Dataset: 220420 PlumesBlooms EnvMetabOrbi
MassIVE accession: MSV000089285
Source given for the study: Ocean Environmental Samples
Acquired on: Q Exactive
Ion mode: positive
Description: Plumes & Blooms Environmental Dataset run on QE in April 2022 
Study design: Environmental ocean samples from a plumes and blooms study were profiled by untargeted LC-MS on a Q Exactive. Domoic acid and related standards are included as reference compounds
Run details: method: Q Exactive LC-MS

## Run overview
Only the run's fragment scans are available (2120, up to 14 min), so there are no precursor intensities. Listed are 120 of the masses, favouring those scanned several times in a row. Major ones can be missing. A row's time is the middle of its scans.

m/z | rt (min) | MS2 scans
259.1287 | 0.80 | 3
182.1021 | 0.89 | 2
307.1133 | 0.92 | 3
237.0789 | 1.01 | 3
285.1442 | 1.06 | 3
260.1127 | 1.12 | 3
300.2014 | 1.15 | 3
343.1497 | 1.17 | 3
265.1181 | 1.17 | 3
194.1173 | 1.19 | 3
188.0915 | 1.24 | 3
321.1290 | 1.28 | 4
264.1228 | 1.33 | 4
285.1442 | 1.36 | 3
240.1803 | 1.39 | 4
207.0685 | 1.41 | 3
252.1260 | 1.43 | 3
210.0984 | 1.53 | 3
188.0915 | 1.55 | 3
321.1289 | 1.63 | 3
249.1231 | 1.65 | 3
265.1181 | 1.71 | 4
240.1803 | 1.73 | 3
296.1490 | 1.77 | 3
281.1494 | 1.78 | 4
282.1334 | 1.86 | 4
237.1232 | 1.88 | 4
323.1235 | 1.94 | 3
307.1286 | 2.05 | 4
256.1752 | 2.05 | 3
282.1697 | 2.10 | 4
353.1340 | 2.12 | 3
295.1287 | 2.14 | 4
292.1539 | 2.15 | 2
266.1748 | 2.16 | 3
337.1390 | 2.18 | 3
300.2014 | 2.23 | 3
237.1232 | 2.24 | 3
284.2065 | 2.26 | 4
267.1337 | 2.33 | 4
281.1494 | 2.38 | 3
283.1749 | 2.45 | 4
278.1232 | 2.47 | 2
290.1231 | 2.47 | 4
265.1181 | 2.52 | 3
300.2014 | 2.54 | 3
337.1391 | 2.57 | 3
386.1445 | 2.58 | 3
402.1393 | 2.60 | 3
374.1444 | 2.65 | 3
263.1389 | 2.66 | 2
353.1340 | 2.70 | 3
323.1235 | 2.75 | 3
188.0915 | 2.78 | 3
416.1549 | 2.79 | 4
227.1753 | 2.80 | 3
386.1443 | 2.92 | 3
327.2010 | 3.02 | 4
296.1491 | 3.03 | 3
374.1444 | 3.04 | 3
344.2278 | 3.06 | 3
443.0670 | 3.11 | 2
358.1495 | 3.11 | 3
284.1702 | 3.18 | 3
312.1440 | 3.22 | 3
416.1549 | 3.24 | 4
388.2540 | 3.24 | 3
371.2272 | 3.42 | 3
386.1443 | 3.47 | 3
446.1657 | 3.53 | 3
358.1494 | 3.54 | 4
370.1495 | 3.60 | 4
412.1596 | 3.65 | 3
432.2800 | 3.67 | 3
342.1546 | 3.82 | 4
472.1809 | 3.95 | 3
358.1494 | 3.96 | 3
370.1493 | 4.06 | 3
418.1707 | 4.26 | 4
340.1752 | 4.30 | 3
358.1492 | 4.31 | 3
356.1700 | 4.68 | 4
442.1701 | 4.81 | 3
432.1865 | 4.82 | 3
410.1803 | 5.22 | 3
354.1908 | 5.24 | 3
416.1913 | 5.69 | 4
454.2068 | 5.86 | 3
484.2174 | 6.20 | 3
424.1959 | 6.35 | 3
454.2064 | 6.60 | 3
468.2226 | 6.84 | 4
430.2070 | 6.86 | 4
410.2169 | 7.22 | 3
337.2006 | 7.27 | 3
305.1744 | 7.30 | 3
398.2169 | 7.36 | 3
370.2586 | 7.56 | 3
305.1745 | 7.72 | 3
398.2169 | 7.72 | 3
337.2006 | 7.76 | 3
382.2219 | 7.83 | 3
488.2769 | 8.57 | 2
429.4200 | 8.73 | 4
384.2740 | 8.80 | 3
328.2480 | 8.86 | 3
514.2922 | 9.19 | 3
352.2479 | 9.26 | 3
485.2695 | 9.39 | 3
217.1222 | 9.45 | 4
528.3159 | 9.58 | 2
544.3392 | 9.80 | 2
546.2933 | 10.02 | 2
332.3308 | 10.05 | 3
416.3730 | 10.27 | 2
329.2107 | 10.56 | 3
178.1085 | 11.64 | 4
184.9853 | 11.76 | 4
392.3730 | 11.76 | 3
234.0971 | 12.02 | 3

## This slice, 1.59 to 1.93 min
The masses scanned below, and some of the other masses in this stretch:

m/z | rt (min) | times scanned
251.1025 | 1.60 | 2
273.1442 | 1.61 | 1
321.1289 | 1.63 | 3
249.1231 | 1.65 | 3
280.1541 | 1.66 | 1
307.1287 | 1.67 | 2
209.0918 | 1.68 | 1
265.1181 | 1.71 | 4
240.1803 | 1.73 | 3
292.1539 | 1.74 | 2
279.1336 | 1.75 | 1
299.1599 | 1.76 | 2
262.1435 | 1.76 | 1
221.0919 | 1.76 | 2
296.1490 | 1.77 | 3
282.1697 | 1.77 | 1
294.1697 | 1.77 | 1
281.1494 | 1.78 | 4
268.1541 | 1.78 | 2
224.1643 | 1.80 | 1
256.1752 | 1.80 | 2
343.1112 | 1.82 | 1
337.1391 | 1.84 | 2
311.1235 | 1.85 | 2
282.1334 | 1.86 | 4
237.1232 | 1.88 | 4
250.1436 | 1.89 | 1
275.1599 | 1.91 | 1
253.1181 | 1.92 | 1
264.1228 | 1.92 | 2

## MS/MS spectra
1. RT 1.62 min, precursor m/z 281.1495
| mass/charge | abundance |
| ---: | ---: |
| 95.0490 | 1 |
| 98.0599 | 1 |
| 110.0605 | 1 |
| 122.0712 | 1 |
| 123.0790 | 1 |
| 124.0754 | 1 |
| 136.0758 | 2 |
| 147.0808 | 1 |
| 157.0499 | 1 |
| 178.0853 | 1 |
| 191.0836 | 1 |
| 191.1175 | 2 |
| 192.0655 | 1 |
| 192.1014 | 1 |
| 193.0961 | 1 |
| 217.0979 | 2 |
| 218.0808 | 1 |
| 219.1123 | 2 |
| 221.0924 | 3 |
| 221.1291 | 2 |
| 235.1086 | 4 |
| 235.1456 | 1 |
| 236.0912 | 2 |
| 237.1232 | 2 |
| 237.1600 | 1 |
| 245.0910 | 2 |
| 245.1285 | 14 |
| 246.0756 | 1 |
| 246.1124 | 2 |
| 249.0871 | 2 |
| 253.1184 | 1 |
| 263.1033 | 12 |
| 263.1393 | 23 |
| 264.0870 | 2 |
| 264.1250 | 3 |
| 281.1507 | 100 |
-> Ion formula C14H21N2O4+; adduct and structure open.
Annotated peaks:
m/z 95.0490 C6H7O+ (loss of C8H14N2O3)
m/z 98.0599 C5H8NO+ (loss of C9H13NO3)
m/z 110.0605 C6H8NO+ (loss of C8H13NO3)
m/z 124.0754 C7H10NO+ (loss of C7H11NO3)
m/z 136.0758 C8H10NO+ (loss of C6H11NO3)
m/z 147.0808 C10H11O+ (loss of C4H10N2O3)
m/z 157.0499 C7H9O4+ (loss of C7H12N2)
m/z 178.0853 C10H12NO2+ (loss of C4H9NO2)
m/z 191.1175 C11H15N2O+ (loss of C3H6O3)
m/z 192.0655 C10H10NO3+ (loss of C4H11NO)
m/z 192.1014 C11H14NO2+ (loss of C3H7NO2)
m/z 193.0961 C10H13N2O2+ (loss of C4H8O2)
m/z 217.0979 C12H13N2O2+
m/z 218.0808 C12H12NO3+
m/z 219.1123 C12H15N2O2+ (loss of C2H6O2)
m/z 221.0924 C11H13N2O3+ (loss of C3H8O)
m/z 221.1291 C12H17N2O2+ (loss of C2H4O2)
m/z 235.1086 C12H15N2O3+ (loss of C2H6O)
m/z 236.0912 C12H14NO4+ (loss of C2H7N)
m/z 237.1232 C12H17N2O3+ (loss of C2H4O)
m/z 237.1600 C13H21N2O2+ (loss of CO2)
m/z 245.1285 C14H17N2O2+ (loss of 2 H2O)
m/z 246.1124 C14H16NO3+ (loss of H2O + NH3)
m/z 253.1184 C12H17N2O4+ (loss of C2H4)
m/z 263.1393 C14H19N2O3+ (loss of H2O)
m/z 281.1507 C14H21N2O4+ (precursor)

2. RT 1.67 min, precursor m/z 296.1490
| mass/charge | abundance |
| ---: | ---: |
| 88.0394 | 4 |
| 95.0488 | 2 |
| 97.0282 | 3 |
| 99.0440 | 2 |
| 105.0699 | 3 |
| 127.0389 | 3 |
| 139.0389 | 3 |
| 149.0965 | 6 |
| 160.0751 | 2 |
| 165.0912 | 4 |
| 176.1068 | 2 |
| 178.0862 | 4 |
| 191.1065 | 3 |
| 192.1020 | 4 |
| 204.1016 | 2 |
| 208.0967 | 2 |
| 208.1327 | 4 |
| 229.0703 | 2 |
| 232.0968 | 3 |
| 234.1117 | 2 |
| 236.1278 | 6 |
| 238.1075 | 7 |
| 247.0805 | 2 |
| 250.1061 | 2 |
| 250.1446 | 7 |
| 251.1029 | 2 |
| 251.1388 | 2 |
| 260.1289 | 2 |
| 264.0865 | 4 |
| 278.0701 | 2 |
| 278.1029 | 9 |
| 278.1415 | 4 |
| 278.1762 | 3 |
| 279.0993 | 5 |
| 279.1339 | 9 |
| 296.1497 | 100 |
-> Likely formula C15H21NO5 ([M+H]+, ion C15H22NO5+).
Annotated peaks:
m/z 88.0394 C3H6NO2+
m/z 95.0488 C6H7O+
m/z 97.0282 C5H5O2+ (loss of C10H17NO3)
m/z 99.0440 C5H7O2+ (loss of C10H15NO3)
m/z 105.0699 C8H9+ (loss of C7H13NO5)
m/z 127.0389 C6H7O3+ (loss of C9H15NO2)
m/z 139.0389 C7H7O3+ (loss of C8H15NO2)
m/z 149.0965 C10H13O+ (loss of C5H9NO4)
m/z 160.0751 C10H10NO+ (loss of C5H12O4)
m/z 165.0912 C10H13O2+ (loss of C5H9NO3)
m/z 176.1068 C11H14NO+ (loss of C4H8O4)
m/z 178.0862 C10H12NO2+ (loss of C5H10O3)
m/z 191.1065 C12H15O2+ (loss of C3H7NO3)
m/z 192.1020 C11H14NO2+ (loss of C4H8O3)
m/z 204.1016 C12H14NO2+ (loss of C3H8O3)
m/z 208.0967 C11H14NO3+ (loss of C4H8O2)
m/z 208.1327 C12H18NO2+ (loss of C3H4O3)
m/z 232.0968 C13H14NO3+
m/z 234.1117 C13H16NO3+ (loss of C2H6O2)
m/z 236.1278 C13H18NO3+ (loss of C2H4O2)
m/z 238.1075 C12H16NO4+ (loss of C3H6O)
m/z 250.1446 C14H20NO3+ (loss of CH2O2)
m/z 260.1289 C15H18NO3+ (loss of 2 H2O)
m/z 296.1497 C15H22NO5+ (precursor)

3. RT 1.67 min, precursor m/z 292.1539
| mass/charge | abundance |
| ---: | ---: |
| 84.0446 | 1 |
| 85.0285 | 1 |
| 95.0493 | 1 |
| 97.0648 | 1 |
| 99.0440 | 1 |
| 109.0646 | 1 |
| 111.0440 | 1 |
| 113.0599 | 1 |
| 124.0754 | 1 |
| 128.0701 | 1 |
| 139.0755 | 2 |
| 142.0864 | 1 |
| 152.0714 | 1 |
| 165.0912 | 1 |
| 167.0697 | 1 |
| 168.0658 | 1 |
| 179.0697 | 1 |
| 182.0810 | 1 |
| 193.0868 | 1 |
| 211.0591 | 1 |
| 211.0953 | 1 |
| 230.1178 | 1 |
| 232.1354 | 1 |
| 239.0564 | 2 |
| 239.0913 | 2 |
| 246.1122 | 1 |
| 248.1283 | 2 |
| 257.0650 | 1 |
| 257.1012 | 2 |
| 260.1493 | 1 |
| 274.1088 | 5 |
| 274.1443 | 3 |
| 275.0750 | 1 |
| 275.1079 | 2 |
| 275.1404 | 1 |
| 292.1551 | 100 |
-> Likely formula C16H21NO4 ([M+H]+, ion C16H22NO4+).
Annotated peaks:
m/z 84.0446 C4H6NO+
m/z 85.0285 C4H5O2+
m/z 95.0493 C6H7O+ (loss of C10H15NO3)
m/z 97.0648 C6H9O+ (loss of C10H13NO3)
m/z 99.0440 C5H7O2+ (loss of C11H15NO2)
m/z 109.0646 C7H9O+ (loss of C9H13NO3)
m/z 111.0440 C6H7O2+ (loss of C10H15NO2)
m/z 113.0599 C6H9O2+ (loss of C10H13NO2)
m/z 124.0754 C7H10NO+ (loss of C9H12O3)
m/z 128.0701 C6H10NO2+ (loss of C10H12O2)
m/z 139.0755 C8H11O2+ (loss of C8H11NO2)
m/z 142.0864 C7H12NO2+ (loss of C9H10O2)
m/z 152.0714 C8H10NO2+ (loss of C8H12O2)
m/z 165.0912 C10H13O2+ (loss of C6H9NO2)
m/z 167.0697 C9H11O3+ (loss of C7H11NO)
m/z 168.0658 C8H10NO3+ (loss of C8H12O)
m/z 179.0697 C10H11O3+ (loss of C6H11NO)
m/z 182.0810 C9H12NO3+ (loss of C7H10O)
m/z 193.0868 C11H13O3+ (loss of C5H9NO)
m/z 230.1178 C14H16NO2+ (loss of C2H6O2)
m/z 246.1122 C14H16NO3+ (loss of C2H6O)
m/z 248.1283 C14H18NO3+ (loss of C2H4O)
m/z 274.1443 C16H20NO3+ (loss of H2O)
m/z 292.1551 C16H22NO4+ (precursor)

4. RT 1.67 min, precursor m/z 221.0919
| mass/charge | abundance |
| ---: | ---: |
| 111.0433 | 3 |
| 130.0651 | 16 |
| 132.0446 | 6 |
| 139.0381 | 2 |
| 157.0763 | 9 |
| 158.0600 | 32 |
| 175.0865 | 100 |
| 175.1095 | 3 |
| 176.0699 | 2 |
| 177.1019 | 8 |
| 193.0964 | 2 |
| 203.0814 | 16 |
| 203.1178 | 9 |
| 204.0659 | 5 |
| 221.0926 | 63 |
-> [M+H]+ of C11H12N2O3; best candidate, uncertain: Oxindolylalanine, NC(CC1C(=O)Nc2ccccc21)C(=O)O.
Candidates for C11H12N2O3 [M+H]+, with the chance of each:
Oxindolylalanine, NC(CC1C(=O)Nc2ccccc21)C(=O)O: 0.62
O=C(O)C1CC2c3ccccc3NOC2N1: 0.04
2-(3-amino-2-oxo-3,4-dihydro-1H-quinolin-4-yl)acetic acid, NC1C(=O)Nc2ccccc2C1CC(=O)O: 0.04
O=C(O)C1CC2(O)c3ccccc3NC2N1: 0.03
other: 0.27
Annotated peaks:
m/z 130.0651 C9H8N+ (loss of C2H5NO3)
m/z 132.0446 C8H6NO+ (loss of C3H7NO2)
m/z 157.0763 C10H9N2+ (loss of CH2O2 + H2O)
m/z 158.0600 C10H8NO+ (loss of CH5NO2)
m/z 175.0865 C10H11N2O+ (loss of CH2O2)
m/z 177.1019 C10H13N2O+ (loss of CO2)
m/z 203.0814 C11H11N2O2+ (loss of H2O)
m/z 204.0659 C11H10NO3+ (loss of NH3)
m/z 221.0926 C11H13N2O3+ (precursor)

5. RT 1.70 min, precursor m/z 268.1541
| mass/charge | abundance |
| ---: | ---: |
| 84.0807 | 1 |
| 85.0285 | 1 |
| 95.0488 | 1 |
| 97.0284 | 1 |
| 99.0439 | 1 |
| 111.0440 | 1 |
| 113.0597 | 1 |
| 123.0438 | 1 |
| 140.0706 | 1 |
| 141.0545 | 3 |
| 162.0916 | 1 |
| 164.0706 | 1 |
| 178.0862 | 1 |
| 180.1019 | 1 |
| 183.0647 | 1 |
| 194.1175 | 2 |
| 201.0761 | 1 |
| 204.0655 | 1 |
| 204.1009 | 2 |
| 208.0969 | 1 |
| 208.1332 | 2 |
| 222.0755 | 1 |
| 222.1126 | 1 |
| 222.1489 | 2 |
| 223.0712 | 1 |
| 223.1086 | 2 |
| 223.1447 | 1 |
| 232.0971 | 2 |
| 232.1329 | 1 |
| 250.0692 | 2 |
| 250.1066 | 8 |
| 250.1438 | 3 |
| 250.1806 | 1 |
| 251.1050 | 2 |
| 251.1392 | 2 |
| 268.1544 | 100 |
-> Likely formula C14H21NO4 ([M+H]+, ion C14H22NO4+).
Annotated peaks:
m/z 84.0807 C5H10N+ (loss of C9H12O4)
m/z 85.0285 C4H5O2+ (loss of C10H17NO2)
m/z 95.0488 C6H7O+ (loss of C8H15NO3)
m/z 97.0284 C5H5O2+ (loss of C9H17NO2)
m/z 99.0439 C5H7O2+ (loss of C9H15NO2)
m/z 111.0440 C6H7O2+ (loss of C8H15NO2)
m/z 113.0597 C6H9O2+ (loss of C8H13NO2)
m/z 123.0438 C7H7O2+ (loss of C7H15NO2)
m/z 140.0706 C7H10NO2+ (loss of C7H12O2)
m/z 141.0545 C7H9O3+ (loss of C7H13NO)
m/z 162.0916 C10H12NO+ (loss of C4H10O3)
m/z 164.0706 C9H10NO2+ (loss of C5H12O2)
m/z 178.0862 C10H12NO2+ (loss of C4H10O2)
m/z 180.1019 C10H14NO2+ (loss of C4H8O2)
m/z 183.0647 C9H11O4+ (loss of C5H11N)
m/z 194.1175 C11H16NO2+ (loss of C3H6O2)
m/z 204.1009 C12H14NO2+
m/z 208.0969 C11H14NO3+ (loss of C3H8O)
m/z 208.1332 C12H18NO2+ (loss of C2H4O2)
m/z 222.1126 C12H16NO3+ (loss of C2H6O)
m/z 222.1489 C13H20NO2+ (loss of CH2O2)
m/z 232.1329 C14H18NO2+ (loss of 2 H2O)
m/z 250.1438 C14H20NO3+ (loss of H2O)
m/z 268.1544 C14H22NO4+ (precursor)

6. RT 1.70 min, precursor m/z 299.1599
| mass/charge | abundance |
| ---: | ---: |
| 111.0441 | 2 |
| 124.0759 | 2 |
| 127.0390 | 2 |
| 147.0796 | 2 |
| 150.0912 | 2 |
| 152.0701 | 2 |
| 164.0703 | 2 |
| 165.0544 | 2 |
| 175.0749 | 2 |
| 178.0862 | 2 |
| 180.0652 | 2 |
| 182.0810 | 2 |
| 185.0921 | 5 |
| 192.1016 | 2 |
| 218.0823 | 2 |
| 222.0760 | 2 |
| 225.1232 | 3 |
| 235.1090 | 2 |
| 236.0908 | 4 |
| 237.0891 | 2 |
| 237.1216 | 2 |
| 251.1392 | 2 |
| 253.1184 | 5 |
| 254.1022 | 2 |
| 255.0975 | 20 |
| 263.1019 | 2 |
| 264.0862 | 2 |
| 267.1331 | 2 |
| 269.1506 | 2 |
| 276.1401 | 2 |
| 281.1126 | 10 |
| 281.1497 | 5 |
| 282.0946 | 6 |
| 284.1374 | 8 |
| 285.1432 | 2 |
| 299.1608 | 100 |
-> Ion formula C14H23N2O5+; adduct and structure open.
Annotated peaks:
m/z 111.0441 C6H7O2+ (loss of C8H16N2O3)
m/z 124.0759 C7H10NO+ (loss of C7H13NO4)
m/z 127.0390 C6H7O3+ (loss of C8H16N2O2)
m/z 147.0796 C10H11O+ (loss of C4H12N2O4)
m/z 150.0912 C9H12NO+ (loss of C5H11NO4)
m/z 152.0701 C8H10NO2+ (loss of C6H13NO3)
m/z 164.0703 C9H10NO2+ (loss of C5H13NO3)
m/z 165.0544 C9H9O3+ (loss of C5H14N2O2)
m/z 175.0749 C11H11O2+
m/z 178.0862 C10H12NO2+ (loss of C4H11NO3)
m/z 180.0652 C9H10NO3+ (loss of C5H13NO2)
m/z 182.0810 C9H12NO3+ (loss of C5H11NO2)
m/z 185.0921 C8H13N2O3+ (loss of C6H10O2)
m/z 192.1016 C11H14NO2+ (loss of C3H9NO3)
m/z 222.0760 C11H12NO4+
m/z 225.1232 C11H17N2O3+ (loss of C3H6O2)
m/z 236.0908 C12H14NO4+
m/z 251.1392 C13H19N2O3+ (loss of CH4O2)
m/z 253.1184 C12H17N2O4+ (loss of C2H6O)
m/z 254.1022 C12H16NO5+ (loss of C2H7N)
m/z 255.0975 C11H15N2O5+ (loss of C3H8)
m/z 267.1331 C13H19N2O4+ (loss of CH4O)
m/z 281.1497 C14H21N2O4+ (loss of H2O)
m/z 284.1374 C13H20N2O5+•
m/z 299.1608 C14H23N2O5+ (precursor)

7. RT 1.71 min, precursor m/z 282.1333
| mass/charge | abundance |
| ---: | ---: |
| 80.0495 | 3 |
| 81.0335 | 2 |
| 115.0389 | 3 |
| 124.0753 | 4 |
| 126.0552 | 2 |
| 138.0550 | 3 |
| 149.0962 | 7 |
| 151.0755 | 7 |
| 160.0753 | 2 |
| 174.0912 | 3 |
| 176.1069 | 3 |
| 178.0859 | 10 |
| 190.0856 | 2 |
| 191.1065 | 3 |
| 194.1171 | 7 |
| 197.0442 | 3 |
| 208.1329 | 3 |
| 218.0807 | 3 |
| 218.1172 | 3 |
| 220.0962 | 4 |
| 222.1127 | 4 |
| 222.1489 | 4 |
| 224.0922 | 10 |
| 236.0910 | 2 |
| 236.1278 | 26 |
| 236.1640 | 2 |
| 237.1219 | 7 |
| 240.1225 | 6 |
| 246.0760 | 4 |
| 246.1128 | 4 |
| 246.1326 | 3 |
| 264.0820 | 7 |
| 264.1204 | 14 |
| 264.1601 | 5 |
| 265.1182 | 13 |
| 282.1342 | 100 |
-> Likely formula C14H19NO5 ([M+H]+, ion C14H20NO5+).
Annotated peaks:
m/z 80.0495 C5H6N+
m/z 81.0335 C5H5O+
m/z 115.0389 C5H7O3+ (loss of C9H13NO2)
m/z 124.0753 C7H10NO+ (loss of C7H10O4)
m/z 126.0552 C6H8NO2+ (loss of C8H12O3)
m/z 138.0550 C7H8NO2+ (loss of C7H12O3)
m/z 149.0962 C10H13O+ (loss of C4H7NO4)
m/z 151.0755 C9H11O2+ (loss of C5H9NO3)
m/z 160.0753 C10H10NO+ (loss of C4H10O4)
m/z 174.0912 C11H12NO+ (loss of C3H8O4)
m/z 176.1069 C11H14NO+ (loss of C3H6O4)
m/z 178.0859 C10H12NO2+ (loss of C4H8O3)
m/z 190.0856 C11H12NO2+ (loss of C3H8O3)
m/z 191.1065 C12H15O2+ (loss of C2H5NO3)
m/z 194.1171 C11H16NO2+ (loss of C3H4O3)
m/z 197.0442 C9H9O5+ (loss of C5H11N)
m/z 208.1329 C12H18NO2+ (loss of C2H2O3)
m/z 218.0807 C12H12NO3+
m/z 218.1172 C13H16NO2+ (loss of CH2O2 + H2O)
m/z 220.0962 C12H14NO3+ (loss of C2H6O2)
m/z 222.1127 C12H16NO3+ (loss of C2H4O2)
m/z 224.0922 C11H14NO4+ (loss of C3H6O)
m/z 236.0910 C12H14NO4+ (loss of C2H6O)
m/z 236.1278 C13H18NO3+ (loss of CH2O2)
m/z 240.1225 C12H18NO4+ (loss of C2H2O)
m/z 246.1128 C14H16NO3+ (loss of 2 H2O)
m/z 282.1342 C14H20NO5+ (precursor)

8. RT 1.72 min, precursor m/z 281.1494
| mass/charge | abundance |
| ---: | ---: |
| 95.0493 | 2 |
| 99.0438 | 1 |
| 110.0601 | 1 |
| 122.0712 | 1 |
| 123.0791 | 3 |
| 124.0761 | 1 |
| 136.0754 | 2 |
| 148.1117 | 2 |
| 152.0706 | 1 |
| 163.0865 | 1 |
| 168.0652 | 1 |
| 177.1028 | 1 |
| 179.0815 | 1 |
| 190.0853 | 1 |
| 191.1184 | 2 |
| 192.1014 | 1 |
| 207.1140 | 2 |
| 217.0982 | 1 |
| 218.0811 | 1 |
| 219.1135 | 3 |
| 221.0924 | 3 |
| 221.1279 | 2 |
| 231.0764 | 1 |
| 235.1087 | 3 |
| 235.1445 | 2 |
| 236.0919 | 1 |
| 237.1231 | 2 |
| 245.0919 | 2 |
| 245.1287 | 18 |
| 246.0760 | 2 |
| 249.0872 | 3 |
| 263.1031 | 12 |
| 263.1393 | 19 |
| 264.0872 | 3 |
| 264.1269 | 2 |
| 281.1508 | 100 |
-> Ion formula C14H21N2O4+; adduct and structure open.
Annotated peaks:
m/z 95.0493 C6H7O+ (loss of C8H14N2O3)
m/z 99.0438 C5H7O2+ (loss of C9H14N2O2)
m/z 110.0601 C6H8NO+ (loss of C8H13NO3)
m/z 124.0761 C7H10NO+ (loss of C7H11NO3)
m/z 136.0754 C8H10NO+ (loss of C6H11NO3)
m/z 148.1117 C10H14N+ (loss of C4H7NO4)
m/z 152.0706 C8H10NO2+ (loss of C6H11NO2)
m/z 163.0865 C9H11N2O+ (loss of C5H10O3)
m/z 168.0652 C8H10NO3+ (loss of C6H11NO)
m/z 177.1028 C10H13N2O+ (loss of C4H8O3)
m/z 179.0815 C9H11N2O2+ (loss of C5H10O2)
m/z 190.0853 C11H12NO2+ (loss of C3H9NO2)
m/z 191.1184 C11H15N2O+ (loss of C3H6O3)
m/z 192.1014 C11H14NO2+ (loss of C3H7NO2)
m/z 218.0811 C12H12NO3+
m/z 219.1135 C12H15N2O2+ (loss of C2H6O2)
m/z 221.0924 C11H13N2O3+ (loss of C3H8O)
m/z 221.1279 C12H17N2O2+ (loss of C2H4O2)
m/z 235.1445 C13H19N2O2+ (loss of CH2O2)
m/z 236.0919 C12H14NO4+ (loss of C2H7N)
m/z 237.1231 C12H17N2O3+ (loss of C2H4O)
m/z 245.1287 C14H17N2O2+ (loss of 2 H2O)
m/z 263.1393 C14H19N2O3+ (loss of H2O)
m/z 281.1508 C14H21N2O4+ (precursor)

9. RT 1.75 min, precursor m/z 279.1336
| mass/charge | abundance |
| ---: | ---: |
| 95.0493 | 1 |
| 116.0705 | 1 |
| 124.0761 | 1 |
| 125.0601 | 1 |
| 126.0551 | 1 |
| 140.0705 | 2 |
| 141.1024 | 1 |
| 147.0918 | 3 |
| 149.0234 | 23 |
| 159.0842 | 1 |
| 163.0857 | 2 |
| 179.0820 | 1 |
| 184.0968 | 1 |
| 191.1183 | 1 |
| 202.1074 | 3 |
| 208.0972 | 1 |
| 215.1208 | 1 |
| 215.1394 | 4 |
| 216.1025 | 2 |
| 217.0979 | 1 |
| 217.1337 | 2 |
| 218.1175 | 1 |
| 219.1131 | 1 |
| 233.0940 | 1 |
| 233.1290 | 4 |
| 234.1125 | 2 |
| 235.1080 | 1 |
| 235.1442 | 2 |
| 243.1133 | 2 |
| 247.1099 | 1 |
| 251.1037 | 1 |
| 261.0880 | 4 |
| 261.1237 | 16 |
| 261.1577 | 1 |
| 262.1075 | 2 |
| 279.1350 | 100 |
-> Ion formula C14H19N2O4+; adduct and structure open.
Annotated peaks:
m/z 95.0493 C6H7O+ (loss of C8H12N2O3)
m/z 116.0705 C5H10NO2+ (loss of C9H9NO2)
m/z 124.0761 C7H10NO+ (loss of C7H9NO3)
m/z 125.0601 C7H9O2+ (loss of C7H10N2O2)
m/z 126.0551 C6H8NO2+ (loss of C8H11NO2)
m/z 140.0705 C7H10NO2+ (loss of C7H9NO2)
m/z 141.1024 C7H13N2O+ (loss of C7H6O3)
m/z 147.0918 C9H11N2+ (loss of C5H8O4)
m/z 149.0234 C8H5O3+ (loss of C6H14N2O)
m/z 163.0857 C9H11N2O+ (loss of C5H8O3)
m/z 179.0820 C9H11N2O2+ (loss of C5H8O2)
m/z 184.0968 C9H14NO3+ (loss of C5H5NO)
m/z 191.1183 C11H15N2O+ (loss of C3H4O3)
m/z 202.1074 C9H16NO4+ (loss of C5H3N)
m/z 208.0972 C11H14NO3+ (loss of C3H5NO)
m/z 216.1025 C13H14NO2+ (loss of CH5NO2)
m/z 217.0979 C12H13N2O2+ (loss of C2H6O2)
m/z 217.1337 C13H17N2O+ (loss of CH2O3)
m/z 218.1175 C13H16NO2+ (loss of CH3NO2)
m/z 219.1131 C12H15N2O2+ (loss of C2H4O2)
m/z 233.1290 C13H17N2O2+ (loss of CH2O2)
m/z 234.1125 C13H16NO3+ (loss of CH3NO)
m/z 235.1080 C12H15N2O3+ (loss of C2H4O)
m/z 235.1442 C13H19N2O2+ (loss of CO2)
m/z 243.1133 C14H15N2O2+ (loss of 2 H2O)
m/z 261.1237 C14H17N2O3+ (loss of H2O)
m/z 262.1075 C14H16NO4+ (loss of NH3)
m/z 279.1350 C14H19N2O4+ (precursor)

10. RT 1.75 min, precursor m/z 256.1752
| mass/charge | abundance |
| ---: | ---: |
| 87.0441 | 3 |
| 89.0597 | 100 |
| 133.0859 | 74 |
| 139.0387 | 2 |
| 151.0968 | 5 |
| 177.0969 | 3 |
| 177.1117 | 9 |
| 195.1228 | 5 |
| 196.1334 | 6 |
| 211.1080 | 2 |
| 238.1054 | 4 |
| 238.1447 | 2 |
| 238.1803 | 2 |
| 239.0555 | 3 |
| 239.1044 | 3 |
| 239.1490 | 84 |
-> pentaethylene glycol, OCCOCCOCCOCCOCCO; C10H22O6, [M+NH4]+. No standard was run. Likely class: Organooxygen compounds.
Candidates for C10H22O6 [M+NH4]+, with the chance of each:
pentaethylene glycol, OCCOCCOCCOCCOCCO: 0.90
other: 0.10
Annotated peaks:
m/z 89.0597 C4H9O2+ (piece *CCOCCO)
m/z 133.0859 C6H13O3+ (piece *CCOCCOCCO)
m/z 151.0968 C6H15O4+ (piece *OCCOCCOCCO)
m/z 177.1117 C8H17O4+ (piece *CCOCCOCCOCCO)
m/z 195.1228 C8H19O5+ (piece *OCCOCCOCCOCCO)
m/z 239.1490 C10H23O6+ (loss of NH3)

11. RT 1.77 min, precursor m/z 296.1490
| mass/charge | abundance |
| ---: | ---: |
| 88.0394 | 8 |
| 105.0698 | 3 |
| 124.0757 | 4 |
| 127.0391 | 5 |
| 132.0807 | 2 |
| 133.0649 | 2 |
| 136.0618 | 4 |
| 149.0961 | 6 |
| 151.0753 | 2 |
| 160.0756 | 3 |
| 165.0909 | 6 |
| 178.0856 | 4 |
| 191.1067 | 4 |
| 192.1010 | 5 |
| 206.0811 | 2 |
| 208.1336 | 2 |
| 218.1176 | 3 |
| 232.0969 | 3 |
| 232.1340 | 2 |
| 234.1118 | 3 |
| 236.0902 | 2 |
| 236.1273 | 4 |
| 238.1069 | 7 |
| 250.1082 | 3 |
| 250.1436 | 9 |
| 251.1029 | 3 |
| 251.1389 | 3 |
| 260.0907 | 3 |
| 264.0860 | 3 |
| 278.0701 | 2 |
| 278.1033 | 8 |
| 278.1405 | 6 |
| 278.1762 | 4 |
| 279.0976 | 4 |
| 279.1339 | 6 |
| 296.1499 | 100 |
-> Likely formula C15H21NO5 ([M+H]+, ion C15H22NO5+).
Annotated peaks:
m/z 88.0394 C3H6NO2+
m/z 105.0698 C8H9+ (loss of C7H13NO5)
m/z 124.0757 C7H10NO+ (loss of C8H12O4)
m/z 127.0391 C6H7O3+ (loss of C9H15NO2)
m/z 132.0807 C9H10N+ (loss of C6H12O5)
m/z 133.0649 C9H9O+ (loss of C6H13NO4)
m/z 149.0961 C10H13O+ (loss of C5H9NO4)
m/z 151.0753 C9H11O2+ (loss of C6H11NO3)
m/z 160.0756 C10H10NO+ (loss of C5H12O4)
m/z 165.0909 C10H13O2+ (loss of C5H9NO3)
m/z 178.0856 C10H12NO2+ (loss of C5H10O3)
m/z 191.1067 C12H15O2+ (loss of C3H7NO3)
m/z 192.1010 C11H14NO2+ (loss of C4H8O3)
m/z 206.0811 C11H12NO3+ (loss of C4H10O2)
m/z 208.1336 C12H18NO2+ (loss of C3H4O3)
m/z 218.1176 C13H16NO2+ (loss of C2H6O3)
m/z 232.0969 C13H14NO3+
m/z 232.1340 C14H18NO2+ (loss of CH2O2 + H2O)
m/z 234.1118 C13H16NO3+ (loss of C2H6O2)
m/z 236.1273 C13H18NO3+ (loss of C2H4O2)
m/z 238.1069 C12H16NO4+ (loss of C3H6O)
m/z 250.1082 C13H16NO4+ (loss of C2H6O)
m/z 250.1436 C14H20NO3+ (loss of CH2O2)
m/z 296.1499 C15H22NO5+ (precursor)

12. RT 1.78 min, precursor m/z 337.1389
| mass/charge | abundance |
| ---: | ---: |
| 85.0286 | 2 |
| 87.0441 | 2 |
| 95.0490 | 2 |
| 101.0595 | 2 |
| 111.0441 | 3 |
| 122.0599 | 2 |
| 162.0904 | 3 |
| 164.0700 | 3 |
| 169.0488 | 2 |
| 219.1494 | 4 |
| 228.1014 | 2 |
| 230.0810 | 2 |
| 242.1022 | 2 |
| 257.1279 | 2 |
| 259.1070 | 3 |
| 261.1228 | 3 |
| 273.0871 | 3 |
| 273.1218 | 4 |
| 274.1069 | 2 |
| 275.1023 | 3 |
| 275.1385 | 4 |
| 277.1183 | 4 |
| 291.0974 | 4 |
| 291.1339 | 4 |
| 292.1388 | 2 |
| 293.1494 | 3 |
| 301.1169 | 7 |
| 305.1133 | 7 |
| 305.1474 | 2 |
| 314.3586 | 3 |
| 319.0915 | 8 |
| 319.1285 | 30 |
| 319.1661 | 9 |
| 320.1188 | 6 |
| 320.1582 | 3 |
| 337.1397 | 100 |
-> Likely formula C16H20N2O6 ([M+H]+, ion C16H21N2O6+).
Annotated peaks:
m/z 85.0286 C4H5O2+
m/z 87.0441 C4H7O2+
m/z 95.0490 C6H7O+
m/z 101.0595 C5H9O2+
m/z 111.0441 C6H7O2+
m/z 122.0599 C7H8NO+
m/z 162.0904 C10H12NO+ (loss of C6H9NO5)
m/z 164.0700 C9H10NO2+ (loss of C7H11NO4)
m/z 169.0488 C8H9O4+ (loss of C8H12N2O2)
m/z 219.1494 C13H19N2O+ (loss of C3H2O5)
m/z 228.1014 C14H14NO2+ (loss of C2H7NO4)
m/z 230.0810 C13H12NO3+ (loss of C3H9NO3)
m/z 242.1022 C11H16NO5+ (loss of C5H5NO)
m/z 257.1279 C15H17N2O2+ (loss of CH4O4)
m/z 259.1070 C14H15N2O3+ (loss of C2H6O3)
m/z 261.1228 C14H17N2O3+ (loss of C2H4O3)
m/z 273.0871 C14H13N2O4+
m/z 274.1069 C15H16NO4+ (loss of CH5NO2)
m/z 275.1023 C14H15N2O4+ (loss of C2H6O2)
m/z 275.1385 C15H19N2O3+ (loss of CH2O3)
m/z 277.1183 C14H17N2O4+ (loss of C2H4O2)
m/z 291.0974 C14H15N2O5+ (loss of C2H6O)
m/z 291.1339 C15H19N2O4+ (loss of CH2O2)
m/z 293.1494 C15H21N2O4+ (loss of CO2)
m/z 305.1133 C15H17N2O5+ (loss of CH4O)
m/z 319.1285 C16H19N2O5+ (loss of H2O)
m/z 337.1397 C16H21N2O6+ (precursor)

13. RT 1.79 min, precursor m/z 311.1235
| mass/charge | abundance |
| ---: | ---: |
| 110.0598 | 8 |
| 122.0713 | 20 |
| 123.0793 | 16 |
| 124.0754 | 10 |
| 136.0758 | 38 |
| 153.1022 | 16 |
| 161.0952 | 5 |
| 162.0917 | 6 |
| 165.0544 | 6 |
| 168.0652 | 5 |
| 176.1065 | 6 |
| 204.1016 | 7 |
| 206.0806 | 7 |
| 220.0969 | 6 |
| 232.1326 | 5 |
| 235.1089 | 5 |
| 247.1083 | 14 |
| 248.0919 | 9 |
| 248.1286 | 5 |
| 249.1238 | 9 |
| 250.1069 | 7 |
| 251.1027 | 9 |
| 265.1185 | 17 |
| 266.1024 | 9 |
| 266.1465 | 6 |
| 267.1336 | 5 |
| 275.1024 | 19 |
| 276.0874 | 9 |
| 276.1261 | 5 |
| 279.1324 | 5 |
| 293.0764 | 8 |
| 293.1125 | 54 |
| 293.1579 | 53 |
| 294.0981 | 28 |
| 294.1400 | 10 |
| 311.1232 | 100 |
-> Likely formula C14H18N2O6 ([M+H]+, ion C14H19N2O6+).
Annotated peaks:
m/z 110.0598 C6H8NO+
m/z 124.0754 C7H10NO+ (loss of C7H9NO5)
m/z 136.0758 C8H10NO+ (loss of C6H9NO5)
m/z 153.1022 C8H13N2O+ (loss of C6H6O5)
m/z 161.0952 C11H13O+ (loss of C3H6N2O5)
m/z 162.0917 C10H12NO+ (loss of C4H7NO5)
m/z 165.0544 C9H9O3+ (loss of C5H10N2O3)
m/z 168.0652 C8H10NO3+ (loss of C6H9NO3)
m/z 176.1065 C11H14NO+ (loss of C3H5NO5)
m/z 204.1016 C12H14NO2+ (loss of C2H5NO4)
m/z 206.0806 C11H12NO3+ (loss of C3H7NO3)
m/z 220.0969 C12H14NO3+ (loss of C2H5NO3)
m/z 247.1083 C13H15N2O3+ (loss of CH2O2 + H2O)
m/z 248.0919 C13H14NO4+ (loss of CH5NO2)
m/z 249.1238 C13H17N2O3+ (loss of CH2O3)
m/z 250.1069 C13H16NO4+ (loss of CH3NO2)
m/z 251.1027 C12H15N2O4+ (loss of C2H4O2)
m/z 265.1185 C13H17N2O4+ (loss of CH2O2)
m/z 266.1024 C13H16NO5+ (loss of CH3NO)
m/z 267.1336 C13H19N2O4+ (loss of CO2)
m/z 275.1024 C14H15N2O4+ (loss of 2 H2O)
m/z 276.0874 C14H14NO5+ (loss of H2O + NH3)
m/z 293.1125 C14H17N2O5+ (loss of H2O)
m/z 294.0981 C14H16NO6+ (loss of NH3)
m/z 311.1232 C14H19N2O6+ (precursor)

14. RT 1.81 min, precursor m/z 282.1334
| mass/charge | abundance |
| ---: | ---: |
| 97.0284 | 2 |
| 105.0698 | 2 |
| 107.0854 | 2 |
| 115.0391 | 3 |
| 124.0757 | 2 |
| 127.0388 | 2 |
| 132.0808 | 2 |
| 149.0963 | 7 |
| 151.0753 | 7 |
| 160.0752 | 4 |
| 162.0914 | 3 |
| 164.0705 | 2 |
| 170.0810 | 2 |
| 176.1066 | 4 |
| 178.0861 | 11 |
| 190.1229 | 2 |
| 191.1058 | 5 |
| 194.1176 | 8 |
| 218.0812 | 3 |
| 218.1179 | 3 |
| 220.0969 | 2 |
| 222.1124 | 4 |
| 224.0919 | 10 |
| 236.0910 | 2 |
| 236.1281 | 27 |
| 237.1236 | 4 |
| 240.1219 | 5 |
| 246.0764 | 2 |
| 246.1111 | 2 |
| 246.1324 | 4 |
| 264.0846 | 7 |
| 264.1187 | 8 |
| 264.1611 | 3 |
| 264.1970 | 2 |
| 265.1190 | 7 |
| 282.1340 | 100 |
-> Likely formula C14H19NO5 ([M+H]+, ion C14H20NO5+).
Candidates for C14H19NO5 [M+H]+, with the chance of each:
CC(=O)C=CC=C(C)C1CNC(C(=O)O)C1CC(=O)O (in silico): 0.22
other: 0.78
Annotated peaks:
m/z 97.0284 C5H5O2+ (loss of C9H15NO3)
m/z 105.0698 C8H9+ (loss of C6H11NO5)
m/z 107.0854 C8H11+ (loss of C6H9NO5)
m/z 115.0391 C5H7O3+ (loss of C9H13NO2)
m/z 124.0757 C7H10NO+ (loss of C7H10O4)
m/z 127.0388 C6H7O3+ (loss of C8H13NO2)
m/z 132.0808 C9H10N+ (loss of C5H10O5)
m/z 149.0963 C10H13O+ (loss of C4H7NO4)
m/z 151.0753 C9H11O2+ (loss of C5H9NO3)
m/z 160.0752 C10H10NO+ (loss of C4H10O4)
m/z 162.0914 C10H12NO+ (loss of C4H8O4)
m/z 164.0705 C9H10NO2+ (loss of C5H10O3)
m/z 170.0810 C8H12NO3+ (loss of C6H8O2)
m/z 176.1066 C11H14NO+ (loss of C3H6O4)
m/z 178.0861 C10H12NO2+ (loss of C4H8O3)
m/z 190.1229 C12H16NO+ (loss of C2H4O4)
m/z 191.1058 C12H15O2+ (loss of C2H5NO3)
m/z 194.1176 C11H16NO2+ (loss of C3H4O3)
m/z 218.0812 C12H12NO3+
m/z 218.1179 C13H16NO2+ (loss of CH2O2 + H2O)
m/z 220.0969 C12H14NO3+ (loss of C2H6O2)
m/z 222.1124 C12H16NO3+ (loss of C2H4O2)
m/z 224.0919 C11H14NO4+ (loss of C3H6O)
m/z 236.0910 C12H14NO4+ (loss of C2H6O)
m/z 236.1281 C13H18NO3+ (loss of CH2O2)
m/z 282.1340 C14H20NO5+ (precursor)

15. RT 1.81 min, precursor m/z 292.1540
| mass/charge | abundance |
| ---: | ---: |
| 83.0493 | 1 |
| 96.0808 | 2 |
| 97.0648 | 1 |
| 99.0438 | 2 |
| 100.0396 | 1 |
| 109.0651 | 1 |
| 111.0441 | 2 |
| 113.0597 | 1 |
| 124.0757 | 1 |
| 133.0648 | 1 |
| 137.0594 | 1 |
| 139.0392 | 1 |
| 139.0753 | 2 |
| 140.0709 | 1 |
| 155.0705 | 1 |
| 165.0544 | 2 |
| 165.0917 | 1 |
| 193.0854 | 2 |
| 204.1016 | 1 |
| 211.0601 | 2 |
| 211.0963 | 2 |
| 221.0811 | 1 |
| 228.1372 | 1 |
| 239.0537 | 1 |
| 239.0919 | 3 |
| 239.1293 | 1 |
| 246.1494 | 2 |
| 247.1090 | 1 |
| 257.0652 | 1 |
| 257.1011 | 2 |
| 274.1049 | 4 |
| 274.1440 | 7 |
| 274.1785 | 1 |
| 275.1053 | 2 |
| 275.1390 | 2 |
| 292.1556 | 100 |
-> Ion formula C16H22NO4+; adduct and structure open.
Annotated peaks:
m/z 83.0493 C5H7O+
m/z 96.0808 C6H10N+ (loss of C10H12O4)
m/z 97.0648 C6H9O+ (loss of C10H13NO3)
m/z 99.0438 C5H7O2+ (loss of C11H15NO2)
m/z 100.0396 C4H6NO2+ (loss of C12H16O2)
m/z 109.0651 C7H9O+ (loss of C9H13NO3)
m/z 111.0441 C6H7O2+ (loss of C10H15NO2)
m/z 113.0597 C6H9O2+ (loss of C10H13NO2)
m/z 124.0757 C7H10NO+ (loss of C9H12O3)
m/z 133.0648 C9H9O+ (loss of C7H13NO3)
m/z 137.0594 C8H9O2+ (loss of C8H13NO2)
m/z 139.0392 C7H7O3+ (loss of C9H15NO)
m/z 139.0753 C8H11O2+ (loss of C8H11NO2)
m/z 140.0709 C7H10NO2+ (loss of C9H12O2)
m/z 155.0705 C8H11O3+ (loss of C8H11NO)
m/z 165.0544 C9H9O3+ (loss of C7H13NO)
m/z 165.0917 C10H13O2+ (loss of C6H9NO2)
m/z 193.0854 C11H13O3+ (loss of C5H9NO)
m/z 204.1016 C12H14NO2+ (loss of C4H8O2)
m/z 211.0963 C11H15O4+ (loss of C5H7N)
m/z 221.0811 C12H13O4+ (loss of C4H9N)
m/z 246.1494 C15H20NO2+ (loss of CH2O2)
m/z 274.1440 C16H20NO3+ (loss of H2O)
m/z 292.1556 C16H22NO4+ (precursor)

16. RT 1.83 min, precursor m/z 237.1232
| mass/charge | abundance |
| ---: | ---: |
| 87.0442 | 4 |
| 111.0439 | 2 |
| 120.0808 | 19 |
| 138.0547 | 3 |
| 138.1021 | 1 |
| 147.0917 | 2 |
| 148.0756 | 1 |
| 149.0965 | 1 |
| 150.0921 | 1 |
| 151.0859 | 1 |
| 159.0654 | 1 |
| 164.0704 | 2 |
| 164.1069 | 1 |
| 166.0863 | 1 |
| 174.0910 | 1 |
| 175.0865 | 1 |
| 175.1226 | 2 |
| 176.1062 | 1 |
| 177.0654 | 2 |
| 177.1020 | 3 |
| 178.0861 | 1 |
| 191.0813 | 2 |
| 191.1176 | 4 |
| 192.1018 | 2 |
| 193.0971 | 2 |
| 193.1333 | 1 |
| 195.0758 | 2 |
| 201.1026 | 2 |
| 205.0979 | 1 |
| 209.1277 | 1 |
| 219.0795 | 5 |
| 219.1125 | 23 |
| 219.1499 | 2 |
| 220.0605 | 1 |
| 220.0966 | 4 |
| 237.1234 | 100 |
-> Ion formula C12H17N2O3+; adduct and structure open.
Annotated peaks:
m/z 87.0442 C4H7O2+ (loss of C8H10N2O)
m/z 111.0439 C6H7O2+ (loss of C6H10N2O)
m/z 120.0808 C8H10N+ (loss of C4H7NO3)
m/z 138.0547 C7H8NO2+ (loss of C5H9NO)
m/z 147.0917 C9H11N2+ (loss of C3H6O3)
m/z 148.0756 C9H10NO+ (loss of C3H7NO2)
m/z 149.0965 C10H13O+ (loss of C2H4N2O2)
m/z 150.0921 C9H12NO+ (loss of C3H5NO2)
m/z 151.0859 C8H11N2O+ (loss of C4H6O2)
m/z 164.0704 C9H10NO2+ (loss of C3H7NO)
m/z 164.1069 C10H14NO+ (loss of C2H3NO2)
m/z 166.0863 C9H12NO2+ (loss of C3H5NO)
m/z 174.0910 C11H12NO+ (loss of CH5NO2)
m/z 175.0865 C10H11N2O+ (loss of C2H6O2)
m/z 175.1226 C11H15N2+ (loss of CH2O3)
m/z 176.1062 C11H14NO+ (loss of CH3NO2)
m/z 177.0654 C9H9N2O2+ (loss of C3H8O)
m/z 177.1020 C10H13N2O+ (loss of C2H4O2)
m/z 178.0861 C10H12NO2+ (loss of C2H5NO)
m/z 191.0813 C10H11N2O2+ (loss of C2H6O)
m/z 191.1176 C11H15N2O+ (loss of CH2O2)
m/z 192.1018 C11H14NO2+ (loss of CH3NO)
m/z 193.0971 C10H13N2O2+ (loss of C2H4O)
m/z 193.1333 C11H17N2O+ (loss of CO2)
m/z 195.0758 C9H11N2O3+ (loss of C3H6)
m/z 201.1026 C12H13N2O+ (loss of 2 H2O)
m/z 205.0979 C11H13N2O2+ (loss of CH4O)
m/z 209.1277 C11H17N2O2+ (loss of CO)
m/z 219.1125 C12H15N2O2+ (loss of H2O)
m/z 220.0966 C12H14NO3+ (loss of NH3)
m/z 237.1234 C12H17N2O3+ (precursor)

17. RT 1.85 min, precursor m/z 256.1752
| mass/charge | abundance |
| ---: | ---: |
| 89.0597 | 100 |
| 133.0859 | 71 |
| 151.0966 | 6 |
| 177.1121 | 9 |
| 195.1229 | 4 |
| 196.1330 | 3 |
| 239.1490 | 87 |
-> pentaethylene glycol, OCCOCCOCCOCCOCCO; C10H22O6, [M+NH4]+. No standard was run. Likely class: Organooxygen compounds.
Candidates for C10H22O6 [M+NH4]+, with the chance of each:
pentaethylene glycol, OCCOCCOCCOCCOCCO: 0.91
other: 0.09
Annotated peaks:
m/z 89.0597 C4H9O2+ (piece *CCOCCO)
m/z 133.0859 C6H13O3+ (piece *CCOCCOCCO)
m/z 151.0966 C6H15O4+ (piece *OCCOCCOCCO)
m/z 177.1121 C8H17O4+ (piece *CCOCCOCCOCCO)
m/z 239.1490 C10H23O6+ (loss of NH3)

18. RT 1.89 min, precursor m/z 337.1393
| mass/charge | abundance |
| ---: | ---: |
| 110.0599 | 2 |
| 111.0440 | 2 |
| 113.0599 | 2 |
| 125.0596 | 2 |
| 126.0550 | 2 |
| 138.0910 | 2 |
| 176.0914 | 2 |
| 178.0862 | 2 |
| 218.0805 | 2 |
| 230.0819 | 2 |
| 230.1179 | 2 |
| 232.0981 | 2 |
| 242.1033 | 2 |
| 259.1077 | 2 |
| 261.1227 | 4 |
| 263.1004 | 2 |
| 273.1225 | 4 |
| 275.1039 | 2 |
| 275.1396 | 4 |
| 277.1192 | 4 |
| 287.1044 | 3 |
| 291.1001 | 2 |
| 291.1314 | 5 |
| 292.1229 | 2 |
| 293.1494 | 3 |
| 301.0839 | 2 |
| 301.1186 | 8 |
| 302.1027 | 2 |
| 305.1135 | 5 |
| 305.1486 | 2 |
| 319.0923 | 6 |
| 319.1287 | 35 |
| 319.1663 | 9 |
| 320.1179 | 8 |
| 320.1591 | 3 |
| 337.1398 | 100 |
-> Likely formula C16H20N2O6 ([M+H]+, ion C16H21N2O6+).
Annotated peaks:
m/z 110.0599 C6H8NO+
m/z 111.0440 C6H7O2+
m/z 113.0599 C6H9O2+
m/z 125.0596 C7H9O2+
m/z 126.0550 C6H8NO2+
m/z 138.0910 C8H12NO+ (loss of C8H9NO5)
m/z 176.0914 C7H14NO4+ (loss of C9H7NO2)
m/z 178.0862 C10H12NO2+ (loss of C6H9NO4)
m/z 218.0805 C12H12NO3+ (loss of C4H9NO3)
m/z 230.0819 C13H12NO3+ (loss of C3H9NO3)
m/z 230.1179 C14H16NO2+ (loss of C2H5NO4)
m/z 259.1077 C14H15N2O3+ (loss of C2H6O3)
m/z 261.1227 C14H17N2O3+ (loss of C2H4O3)
m/z 273.1225 C15H17N2O3+ (loss of CH2O2 + H2O)
m/z 275.1396 C15H19N2O3+ (loss of CH2O3)
m/z 293.1494 C15H21N2O4+ (loss of CO2)
m/z 301.1186 C16H17N2O4+ (loss of 2 H2O)
m/z 302.1027 C16H16NO5+ (loss of H2O + NH3)
m/z 305.1135 C15H17N2O5+ (loss of CH4O)
m/z 319.1287 C16H19N2O5+ (loss of H2O)
m/z 337.1398 C16H21N2O6+ (precursor)

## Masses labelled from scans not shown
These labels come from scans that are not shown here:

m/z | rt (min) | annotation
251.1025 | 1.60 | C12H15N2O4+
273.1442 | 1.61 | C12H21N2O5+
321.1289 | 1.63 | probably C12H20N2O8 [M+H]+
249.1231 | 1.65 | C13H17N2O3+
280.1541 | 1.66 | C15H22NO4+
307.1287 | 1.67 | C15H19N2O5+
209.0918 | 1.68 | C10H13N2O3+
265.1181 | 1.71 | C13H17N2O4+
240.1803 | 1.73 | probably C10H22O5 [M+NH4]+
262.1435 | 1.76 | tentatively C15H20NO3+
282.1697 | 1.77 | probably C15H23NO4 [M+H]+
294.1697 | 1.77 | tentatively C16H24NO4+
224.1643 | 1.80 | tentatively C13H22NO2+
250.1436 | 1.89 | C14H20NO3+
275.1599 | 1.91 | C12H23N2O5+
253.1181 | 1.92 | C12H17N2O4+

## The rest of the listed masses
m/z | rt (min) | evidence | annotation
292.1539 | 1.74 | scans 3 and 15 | probably C16H21NO4 [M+H]+
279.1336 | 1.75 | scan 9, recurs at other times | C14H19N2O4+ (perhaps background, or a peak's tail)
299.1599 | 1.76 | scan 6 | C14H23N2O5+
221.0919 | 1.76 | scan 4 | tentatively Oxindolylalanine, C11H12N2O3 [M+H]+
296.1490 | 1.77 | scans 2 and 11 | probably C15H21NO5 [M+H]+
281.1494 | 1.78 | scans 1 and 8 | C14H21N2O4+
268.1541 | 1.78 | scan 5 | probably C14H21NO4 [M+H]+
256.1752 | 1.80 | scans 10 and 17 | pentaethylene glycol, C10H22O6 [M+NH4]+, usually a lab contaminant
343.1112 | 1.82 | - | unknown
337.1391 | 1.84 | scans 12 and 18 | probably C16H20N2O6 [M+H]+
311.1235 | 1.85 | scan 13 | probably C14H18N2O6 [M+H]+
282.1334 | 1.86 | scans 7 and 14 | probably C14H19NO5 [M+H]+
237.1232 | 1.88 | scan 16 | C12H17N2O3+
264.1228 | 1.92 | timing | probably [M+H-H2O]+ of the molecule that gives 282.1334 (C14H19NO5)

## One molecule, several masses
- At 1.86 min, 2 masses probably come from one molecule, C14H19NO5: 282.1334 [M+H]+ and 264.1228 [M+H-H2O]+.